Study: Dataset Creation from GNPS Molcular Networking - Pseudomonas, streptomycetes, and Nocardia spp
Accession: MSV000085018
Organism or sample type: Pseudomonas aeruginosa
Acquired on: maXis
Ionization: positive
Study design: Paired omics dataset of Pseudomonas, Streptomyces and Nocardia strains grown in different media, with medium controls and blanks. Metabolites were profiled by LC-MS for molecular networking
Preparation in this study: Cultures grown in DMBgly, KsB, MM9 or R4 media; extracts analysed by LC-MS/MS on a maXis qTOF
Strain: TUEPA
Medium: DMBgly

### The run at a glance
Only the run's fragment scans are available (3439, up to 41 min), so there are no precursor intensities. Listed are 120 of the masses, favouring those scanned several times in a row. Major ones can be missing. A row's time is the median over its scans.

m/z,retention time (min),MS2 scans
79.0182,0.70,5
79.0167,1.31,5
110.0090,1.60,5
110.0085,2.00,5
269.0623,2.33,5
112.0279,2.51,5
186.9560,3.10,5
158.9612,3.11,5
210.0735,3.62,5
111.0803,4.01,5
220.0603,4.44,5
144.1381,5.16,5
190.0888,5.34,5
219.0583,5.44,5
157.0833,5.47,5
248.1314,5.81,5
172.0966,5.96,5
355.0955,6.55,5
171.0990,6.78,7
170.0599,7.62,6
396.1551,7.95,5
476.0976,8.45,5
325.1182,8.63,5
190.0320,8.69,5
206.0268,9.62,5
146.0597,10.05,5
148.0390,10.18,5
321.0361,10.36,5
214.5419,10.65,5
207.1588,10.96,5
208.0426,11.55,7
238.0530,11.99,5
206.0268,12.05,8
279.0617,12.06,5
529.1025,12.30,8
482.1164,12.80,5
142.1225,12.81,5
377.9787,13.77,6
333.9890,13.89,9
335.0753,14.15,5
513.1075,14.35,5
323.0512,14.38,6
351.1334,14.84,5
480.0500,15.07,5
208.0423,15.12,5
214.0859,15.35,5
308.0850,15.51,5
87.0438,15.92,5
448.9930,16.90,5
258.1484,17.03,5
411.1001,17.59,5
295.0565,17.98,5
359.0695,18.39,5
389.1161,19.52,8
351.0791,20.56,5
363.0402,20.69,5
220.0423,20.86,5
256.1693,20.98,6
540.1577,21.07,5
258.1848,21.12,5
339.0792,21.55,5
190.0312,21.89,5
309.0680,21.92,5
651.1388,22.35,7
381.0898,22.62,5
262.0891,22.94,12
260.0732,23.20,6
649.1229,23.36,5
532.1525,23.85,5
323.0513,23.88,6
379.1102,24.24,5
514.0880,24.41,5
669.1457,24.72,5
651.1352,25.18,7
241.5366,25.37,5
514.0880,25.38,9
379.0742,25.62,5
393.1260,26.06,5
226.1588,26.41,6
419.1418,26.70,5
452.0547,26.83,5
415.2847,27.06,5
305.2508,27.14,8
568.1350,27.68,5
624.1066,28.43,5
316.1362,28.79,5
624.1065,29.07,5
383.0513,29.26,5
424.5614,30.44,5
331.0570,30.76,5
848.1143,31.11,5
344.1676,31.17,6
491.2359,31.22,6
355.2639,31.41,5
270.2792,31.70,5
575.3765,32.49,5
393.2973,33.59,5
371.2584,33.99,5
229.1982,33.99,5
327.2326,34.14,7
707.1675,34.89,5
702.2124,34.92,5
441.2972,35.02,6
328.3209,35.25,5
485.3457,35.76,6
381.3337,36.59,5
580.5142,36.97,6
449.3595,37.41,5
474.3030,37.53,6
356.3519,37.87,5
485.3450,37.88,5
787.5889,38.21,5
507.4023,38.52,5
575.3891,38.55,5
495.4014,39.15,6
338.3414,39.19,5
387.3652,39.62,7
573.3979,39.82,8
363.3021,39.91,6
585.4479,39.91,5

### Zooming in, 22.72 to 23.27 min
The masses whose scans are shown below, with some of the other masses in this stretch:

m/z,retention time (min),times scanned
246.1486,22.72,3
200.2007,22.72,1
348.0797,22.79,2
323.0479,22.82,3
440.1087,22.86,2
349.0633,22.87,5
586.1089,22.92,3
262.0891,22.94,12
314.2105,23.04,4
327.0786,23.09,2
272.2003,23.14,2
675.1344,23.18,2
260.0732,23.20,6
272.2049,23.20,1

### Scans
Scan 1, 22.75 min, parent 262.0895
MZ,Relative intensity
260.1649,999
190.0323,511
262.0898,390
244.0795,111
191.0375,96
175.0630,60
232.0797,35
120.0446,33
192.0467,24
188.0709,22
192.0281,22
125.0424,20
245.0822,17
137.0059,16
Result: Likely formula C14H15NO2S ([M+H]+, ion C14H16NO2S+).

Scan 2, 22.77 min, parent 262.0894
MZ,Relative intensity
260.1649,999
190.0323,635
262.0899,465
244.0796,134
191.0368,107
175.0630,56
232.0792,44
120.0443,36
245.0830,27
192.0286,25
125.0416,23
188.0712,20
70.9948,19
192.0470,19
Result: Likely formula C14H15NO2S ([M+H]+, ion C14H16NO2S+).

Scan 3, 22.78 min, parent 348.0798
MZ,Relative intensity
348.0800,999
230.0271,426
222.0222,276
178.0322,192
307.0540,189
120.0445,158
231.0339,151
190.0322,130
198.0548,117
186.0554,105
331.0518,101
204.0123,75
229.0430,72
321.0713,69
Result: Tentative composition C19H14N3O2S+. Estimated probability 0.64.
Annotated peaks:
120.0445 C7H6NO+
178.0322 C9H8NOS+
186.0554 C11H8NO2+
198.0548 C12H8NO2+
204.0123 C10H6NO2S+
229.0430 C12H9N2OS+
230.0271 C12H8NO2S+
307.0540 C17H11N2O2S+ (C2H3N lost)
348.0800 C19H14N3O2S+ (precursor)

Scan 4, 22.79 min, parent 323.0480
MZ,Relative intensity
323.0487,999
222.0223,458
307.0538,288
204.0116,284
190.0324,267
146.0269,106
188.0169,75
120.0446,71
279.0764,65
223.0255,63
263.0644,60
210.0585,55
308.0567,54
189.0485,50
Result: Likely formula C17H10N2O3S ([M+H]+, ion C17H11N2O3S+).

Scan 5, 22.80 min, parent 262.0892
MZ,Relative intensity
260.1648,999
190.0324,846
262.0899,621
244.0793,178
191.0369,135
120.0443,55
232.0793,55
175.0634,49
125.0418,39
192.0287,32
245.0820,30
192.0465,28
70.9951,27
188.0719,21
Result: Likely formula C14H15NO2S ([M+H]+, ion C14H16NO2S+).

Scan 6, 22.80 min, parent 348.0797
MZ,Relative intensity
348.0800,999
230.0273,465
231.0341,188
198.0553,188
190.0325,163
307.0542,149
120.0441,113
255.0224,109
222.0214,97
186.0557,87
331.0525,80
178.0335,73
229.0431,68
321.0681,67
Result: Tentative composition C19H14N3O2S+. Estimated probability 0.64.
Annotated peaks:
120.0441 C7H6NO+
186.0557 C11H8NO2+
198.0553 C12H8NO2+
229.0431 C12H9N2OS+
230.0273 C12H8NO2S+
231.0341 C12H9NO2S+•
255.0224 C13H7N2O2S+ (C6H7N lost)
307.0542 C17H11N2O2S+ (C2H3N lost)
331.0525 C19H11N2O2S+ (NH3 lost)
348.0800 C19H14N3O2S+ (precursor)

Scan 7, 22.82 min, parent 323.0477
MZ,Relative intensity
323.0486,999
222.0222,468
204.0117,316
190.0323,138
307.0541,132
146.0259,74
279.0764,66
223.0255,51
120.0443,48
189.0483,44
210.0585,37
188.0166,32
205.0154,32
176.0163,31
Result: Likely formula C17H10N2O3S ([M+H]+, ion C17H11N2O3S+).

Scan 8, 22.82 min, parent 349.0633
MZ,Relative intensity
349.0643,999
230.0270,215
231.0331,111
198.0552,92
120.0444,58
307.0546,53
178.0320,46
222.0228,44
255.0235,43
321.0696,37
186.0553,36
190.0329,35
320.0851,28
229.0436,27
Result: Likely formula C19H12N2O3S ([M+H]+, ion C19H13N2O3S+). Estimated probability 0.92.
Annotated peaks:
120.0444 C7H6NO+
178.0320 C9H8NOS+
186.0553 C11H8NO2+
198.0552 C12H8NO2+
222.0228 C10H8NO3S+
229.0436 C12H9N2OS+
230.0270 C12H8NO2S+
255.0235 C13H7N2O2S+ (C6H6O lost)
307.0546 C17H11N2O2S+ (C2H2O lost)
321.0696 C18H13N2O2S+ (CO lost)
349.0643 C19H13N2O3S+ (precursor)

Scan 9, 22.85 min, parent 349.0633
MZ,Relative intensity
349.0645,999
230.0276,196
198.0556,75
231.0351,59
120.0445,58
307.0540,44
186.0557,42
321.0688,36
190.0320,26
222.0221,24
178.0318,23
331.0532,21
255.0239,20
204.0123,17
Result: Likely formula C19H12N2O3S ([M+H]+, ion C19H13N2O3S+). Estimated probability 0.94.
Annotated peaks:
120.0445 C7H6NO+
178.0318 C9H8NOS+
186.0557 C11H8NO2+
198.0556 C12H8NO2+
204.0123 C10H6NO2S+
222.0221 C10H8NO3S+
230.0276 C12H8NO2S+
231.0351 C12H9NO2S+•
307.0540 C17H11N2O2S+ (C2H2O lost)
321.0688 C18H13N2O2S+ (CO lost)
331.0532 C19H11N2O2S+ (H2O lost)
349.0645 C19H13N2O3S+ (precursor)

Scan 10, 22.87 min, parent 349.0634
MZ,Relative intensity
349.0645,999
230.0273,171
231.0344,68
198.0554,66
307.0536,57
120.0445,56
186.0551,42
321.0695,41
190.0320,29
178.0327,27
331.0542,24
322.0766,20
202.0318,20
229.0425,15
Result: Likely formula C19H12N2O3S ([M+H]+, ion C19H13N2O3S+). Estimated probability 0.95.
Annotated peaks:
120.0445 C7H6NO+
178.0327 C9H8NOS+
186.0551 C11H8NO2+
198.0554 C12H8NO2+
202.0318 C11H8NOS+
229.0425 C12H9N2OS+
230.0273 C12H8NO2S+
231.0344 C12H9NO2S+•
307.0536 C17H11N2O2S+ (C2H2O lost)
321.0695 C18H13N2O2S+ (CO lost)
331.0542 C19H11N2O2S+ (H2O lost)
349.0645 C19H13N2O3S+ (precursor)

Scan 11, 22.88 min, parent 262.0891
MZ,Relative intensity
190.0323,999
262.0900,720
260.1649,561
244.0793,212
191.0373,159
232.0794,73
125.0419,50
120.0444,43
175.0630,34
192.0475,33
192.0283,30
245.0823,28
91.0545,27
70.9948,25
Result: Likely formula C14H15NO2S ([M+H]+, ion C14H16NO2S+). Estimated probability 0.90.
Annotated peaks:
120.0444 C7H6NO+
125.0419 C7H9S+
232.0794 C13H14NOS+ (CH2O lost)
244.0793 C14H14NOS+ (H2O lost)
262.0900 C14H16NO2S+ (precursor)

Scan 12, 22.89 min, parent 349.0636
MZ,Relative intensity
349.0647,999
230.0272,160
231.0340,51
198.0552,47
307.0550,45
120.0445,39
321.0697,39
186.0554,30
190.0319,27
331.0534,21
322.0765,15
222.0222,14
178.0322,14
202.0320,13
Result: Likely formula C19H12N2O3S ([M+H]+, ion C19H13N2O3S+). Estimated probability 0.97.
Annotated peaks:
120.0445 C7H6NO+
178.0322 C9H8NOS+
186.0554 C11H8NO2+
198.0552 C12H8NO2+
202.0320 C11H8NOS+
222.0222 C10H8NO3S+
230.0272 C12H8NO2S+
307.0550 C17H11N2O2S+ (C2H2O lost)
321.0697 C18H13N2O2S+ (CO lost)
331.0534 C19H11N2O2S+ (H2O lost)
349.0647 C19H13N2O3S+ (precursor)

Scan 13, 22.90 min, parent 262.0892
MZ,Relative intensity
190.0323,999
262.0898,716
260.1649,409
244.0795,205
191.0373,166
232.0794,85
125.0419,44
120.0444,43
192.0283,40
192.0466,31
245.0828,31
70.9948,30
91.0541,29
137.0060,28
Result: Likely formula C14H15NO2S ([M+H]+, ion C14H16NO2S+). Estimated probability 0.90.
Annotated peaks:
120.0444 C7H6NO+
125.0419 C7H9S+
232.0794 C13H14NOS+ (CH2O lost)
244.0795 C14H14NOS+ (H2O lost)
262.0898 C14H16NO2S+ (precursor)

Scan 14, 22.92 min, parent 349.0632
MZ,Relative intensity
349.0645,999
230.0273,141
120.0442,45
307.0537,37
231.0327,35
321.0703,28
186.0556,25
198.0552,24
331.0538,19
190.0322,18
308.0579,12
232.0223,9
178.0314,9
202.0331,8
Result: Likely formula C19H12N2O3S ([M+H]+, ion C19H13N2O3S+). Estimated probability 0.97.
Annotated peaks:
120.0442 C7H6NO+
178.0314 C9H8NOS+
186.0556 C11H8NO2+
198.0552 C12H8NO2+
202.0331 C11H8NOS+
230.0273 C12H8NO2S+
307.0537 C17H11N2O2S+ (C2H2O lost)
321.0703 C18H13N2O2S+ (CO lost)
331.0538 C19H11N2O2S+ (H2O lost)
349.0645 C19H13N2O3S+ (precursor)

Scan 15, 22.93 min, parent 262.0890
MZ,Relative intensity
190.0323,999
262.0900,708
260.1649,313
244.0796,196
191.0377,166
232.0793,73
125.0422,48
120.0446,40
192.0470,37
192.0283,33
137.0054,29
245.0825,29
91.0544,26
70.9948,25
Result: Likely formula C14H15NO2S ([M+H]+, ion C14H16NO2S+). Estimated probability 0.90.
Annotated peaks:
125.0422 C7H9S+
232.0793 C13H14NOS+ (CH2O lost)
244.0796 C14H14NOS+ (H2O lost)
262.0900 C14H16NO2S+ (precursor)

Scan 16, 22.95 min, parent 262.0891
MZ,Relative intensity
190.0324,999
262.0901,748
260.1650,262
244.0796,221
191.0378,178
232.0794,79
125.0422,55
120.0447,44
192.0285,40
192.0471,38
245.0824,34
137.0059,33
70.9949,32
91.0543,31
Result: Likely formula C14H15NO2S ([M+H]+, ion C14H16NO2S+). Estimated probability 0.90.
Annotated peaks:
120.0447 C7H6NO+
125.0422 C7H9S+
232.0794 C13H14NOS+ (CH2O lost)
244.0796 C14H14NOS+ (H2O lost)
262.0901 C14H16NO2S+ (precursor)

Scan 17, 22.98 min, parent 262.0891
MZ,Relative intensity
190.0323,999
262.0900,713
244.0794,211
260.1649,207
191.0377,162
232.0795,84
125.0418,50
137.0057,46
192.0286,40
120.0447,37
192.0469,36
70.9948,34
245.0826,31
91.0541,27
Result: Likely formula C14H15NO2S ([M+H]+, ion C14H16NO2S+). Estimated probability 0.90.
Annotated peaks:
125.0418 C7H9S+
137.0057 C7H5OS+
232.0795 C13H14NOS+ (CH2O lost)
244.0794 C14H14NOS+ (H2O lost)
262.0900 C14H16NO2S+ (precursor)

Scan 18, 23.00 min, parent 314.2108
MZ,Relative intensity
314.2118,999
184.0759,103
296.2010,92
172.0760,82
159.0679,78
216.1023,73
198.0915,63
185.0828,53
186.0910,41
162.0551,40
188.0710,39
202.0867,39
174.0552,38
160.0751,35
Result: Level 3: related to the [M+H]+ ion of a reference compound, CCCCCC=CCc1c(C)c(O)c2ccccc2[n+]1[O-], with +C2H4 (+28.0313 Da). Ion C20H28NO2+, neutral C20H27NO2. The formula is firmer than the structure.
Annotated peaks:
159.0679 C10H9NO+•
160.0751 C10H10NO+
162.0551 C9H8NO2+
172.0760 C11H10NO+
174.0552 C10H8NO2+
184.0759 C12H10NO+
185.0828 C12H11NO+•
186.0910 C12H12NO+
188.0710 C11H10NO2+
198.0915 C13H12NO+
202.0867 C12H12NO2+
216.1023 C13H14NO2+ (C7H14 lost)
296.2010 C20H26NO+ (H2O lost)
314.2118 C20H28NO2+ (precursor)

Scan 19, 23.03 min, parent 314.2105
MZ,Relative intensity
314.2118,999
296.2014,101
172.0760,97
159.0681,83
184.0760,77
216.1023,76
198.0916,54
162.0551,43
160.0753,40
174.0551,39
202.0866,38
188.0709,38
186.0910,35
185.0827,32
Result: Level 3: related to the [M+H]+ ion of a known compound, CCCCCC=CCc1c(C)c(O)c2ccccc2[n+]1[O-], with +C2H4 (+28.0313 Da). So [M+H]+ of C20H27NO2. The link is tentative.
Annotated peaks:
159.0681 C10H9NO+•
160.0753 C10H10NO+
162.0551 C9H8NO2+
172.0760 C11H10NO+
174.0551 C10H8NO2+
184.0760 C12H10NO+
185.0827 C12H11NO+•
186.0910 C12H12NO+
188.0709 C11H10NO2+
198.0916 C13H12NO+
202.0866 C12H12NO2+
216.1023 C13H14NO2+ (C7H14 lost)
296.2014 C20H26NO+ (H2O lost)
314.2118 C20H28NO2+ (precursor)

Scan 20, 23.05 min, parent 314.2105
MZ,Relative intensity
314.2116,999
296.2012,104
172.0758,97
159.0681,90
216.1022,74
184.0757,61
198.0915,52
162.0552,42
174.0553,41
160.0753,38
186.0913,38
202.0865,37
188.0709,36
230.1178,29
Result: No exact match. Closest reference: a known compound, CCCCCC=CCc1c(C)c(O)c2ccccc2[n+]1[O-] ([M+H]+ 286.1802), shifted by +28.0313 (+C2H4). That gives C20H27NO2 ([M+H]+). Treat the relationship as a lead only.
Annotated peaks:
159.0681 C10H9NO+•
160.0753 C10H10NO+
162.0552 C9H8NO2+
172.0758 C11H10NO+
174.0553 C10H8NO2+
184.0757 C12H10NO+
186.0913 C12H12NO+
188.0709 C11H10NO2+
198.0915 C13H12NO+
202.0865 C12H12NO2+
216.1022 C13H14NO2+ (C7H14 lost)
230.1178 C14H16NO2+ (C6H12 lost)
296.2012 C20H26NO+ (H2O lost)
314.2116 C20H28NO2+ (precursor)

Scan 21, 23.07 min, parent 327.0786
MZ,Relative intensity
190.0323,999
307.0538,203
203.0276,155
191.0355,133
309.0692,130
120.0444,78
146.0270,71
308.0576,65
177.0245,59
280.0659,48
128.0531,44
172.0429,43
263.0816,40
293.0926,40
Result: Tentative composition C17H15N2O3S+. Estimated probability 0.72.
Annotated peaks:
120.0444 C7H6NO+
146.0270 C5H8NO2S+
172.0429 C7H10NO2S+
203.0276 C10H7N2OS+
263.0816 C16H11N2O2+ (CH4OS lost)
293.0926 C17H13N2O3+ (H2S lost)
309.0692 C17H13N2O2S+ (H2O lost)

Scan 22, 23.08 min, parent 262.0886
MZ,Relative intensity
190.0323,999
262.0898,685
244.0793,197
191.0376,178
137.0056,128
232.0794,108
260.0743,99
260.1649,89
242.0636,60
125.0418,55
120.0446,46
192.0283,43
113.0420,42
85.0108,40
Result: Likely formula C14H15NO2S ([M+H]+, ion C14H16NO2S+). Estimated probability 0.89.
Annotated peaks:
113.0420 C6H9S+
120.0446 C7H6NO+
125.0418 C7H9S+
137.0056 C7H5OS+
232.0794 C13H14NOS+ (CH2O lost)
244.0793 C14H14NOS+ (H2O lost)
262.0898 C14H16NO2S+ (precursor)

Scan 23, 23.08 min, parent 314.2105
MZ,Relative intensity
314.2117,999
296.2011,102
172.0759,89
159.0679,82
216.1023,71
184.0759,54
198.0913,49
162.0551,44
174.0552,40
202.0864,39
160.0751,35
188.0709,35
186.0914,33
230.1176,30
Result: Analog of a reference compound (CCCCCC=CCc1c(C)c(O)c2ccccc2[n+]1[O-]); mass difference +28.0313, +C2H4. Likely C20H27NO2, observed as [M+H]+. The scaffold is a hypothesis.
Annotated peaks:
159.0679 C10H9NO+•
160.0751 C10H10NO+
162.0551 C9H8NO2+
172.0759 C11H10NO+
174.0552 C10H8NO2+
184.0759 C12H10NO+
186.0914 C12H12NO+
188.0709 C11H10NO2+
198.0913 C13H12NO+
202.0864 C12H12NO2+
216.1023 C13H14NO2+ (C7H14 lost)
230.1176 C14H16NO2+ (C6H12 lost)
296.2011 C20H26NO+ (H2O lost)
314.2117 C20H28NO2+ (precursor)

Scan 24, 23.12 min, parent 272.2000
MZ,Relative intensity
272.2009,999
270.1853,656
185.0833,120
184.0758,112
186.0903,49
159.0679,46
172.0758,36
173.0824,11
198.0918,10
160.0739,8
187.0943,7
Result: The ion is C18H26NO+.

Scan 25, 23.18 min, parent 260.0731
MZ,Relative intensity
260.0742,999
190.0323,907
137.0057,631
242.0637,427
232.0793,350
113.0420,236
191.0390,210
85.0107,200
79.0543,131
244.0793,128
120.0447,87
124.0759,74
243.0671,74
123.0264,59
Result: Likely formula C14H13NO2S ([M+H]+, ion C14H14NO2S+). Estimated probability 0.84.
Annotated peaks:
79.0543 C6H7+
85.0107 C4H5S+
113.0420 C6H9S+
120.0447 C7H6NO+
123.0264 C7H7S+
124.0759 C7H10NO+
137.0057 C7H5OS+
232.0793 C13H14NOS+ (CO lost)
242.0637 C14H12NOS+ (H2O lost)
260.0742 C14H14NO2S+ (precursor)

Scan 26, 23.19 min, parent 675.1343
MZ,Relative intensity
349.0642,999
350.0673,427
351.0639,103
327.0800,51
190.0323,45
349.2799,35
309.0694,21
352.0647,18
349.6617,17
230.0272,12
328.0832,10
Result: Tentative formulas, best first: C32H29ClN2NaO11+, score 0.11.

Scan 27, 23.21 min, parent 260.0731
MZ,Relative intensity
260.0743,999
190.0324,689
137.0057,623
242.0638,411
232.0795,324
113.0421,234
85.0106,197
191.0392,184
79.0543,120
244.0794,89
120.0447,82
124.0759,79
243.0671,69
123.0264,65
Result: The ion is C14H14NO2S+. Estimated probability 0.94.
Annotated peaks:
79.0543 C6H7+
85.0106 C4H5S+
113.0421 C6H9S+
120.0447 C7H6NO+
123.0264 C7H7S+
124.0759 C7H10NO+
137.0057 C7H5OS+
191.0392 C10H9NOS+•
232.0795 C13H14NOS+ (CO lost)
242.0638 C14H12NOS+ (H2O lost)
260.0743 C14H14NO2S+ (precursor)

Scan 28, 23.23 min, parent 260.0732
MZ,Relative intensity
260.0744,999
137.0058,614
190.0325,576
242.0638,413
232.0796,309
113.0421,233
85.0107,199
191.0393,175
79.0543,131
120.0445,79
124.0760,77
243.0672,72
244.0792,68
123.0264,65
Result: The ion is C14H14NO2S+. Estimated probability 0.94.
Annotated peaks:
79.0543 C6H7+
85.0107 C4H5S+
113.0421 C6H9S+
120.0445 C7H6NO+
123.0264 C7H7S+
124.0760 C7H10NO+
137.0058 C7H5OS+
191.0393 C10H9NOS+•
232.0796 C13H14NOS+ (CO lost)
242.0638 C14H12NOS+ (H2O lost)
260.0744 C14H14NO2S+ (precursor)

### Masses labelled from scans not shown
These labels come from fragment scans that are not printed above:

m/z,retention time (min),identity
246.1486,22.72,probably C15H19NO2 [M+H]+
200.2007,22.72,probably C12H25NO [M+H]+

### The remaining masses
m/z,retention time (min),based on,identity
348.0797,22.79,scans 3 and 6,tentatively C19H14N3O2S+
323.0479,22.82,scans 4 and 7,probably C17H10N2O3S [M+H]+
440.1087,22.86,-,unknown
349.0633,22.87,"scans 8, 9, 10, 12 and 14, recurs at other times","probably C19H12N2O3S [M+H]+ (perhaps background, or a peak's tail)"
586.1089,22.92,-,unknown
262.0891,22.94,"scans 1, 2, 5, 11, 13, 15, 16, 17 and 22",probably C14H15NO2S [M+H]+
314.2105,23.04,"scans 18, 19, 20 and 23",probably C20H27NO2 [M+H]+
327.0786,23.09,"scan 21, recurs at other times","tentatively C17H15N2O3S+ (perhaps background, or a peak's tail)"
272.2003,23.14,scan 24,probably C18H26NO+
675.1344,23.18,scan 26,unknown
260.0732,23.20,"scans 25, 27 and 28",probably C14H13NO2S [M+H]+
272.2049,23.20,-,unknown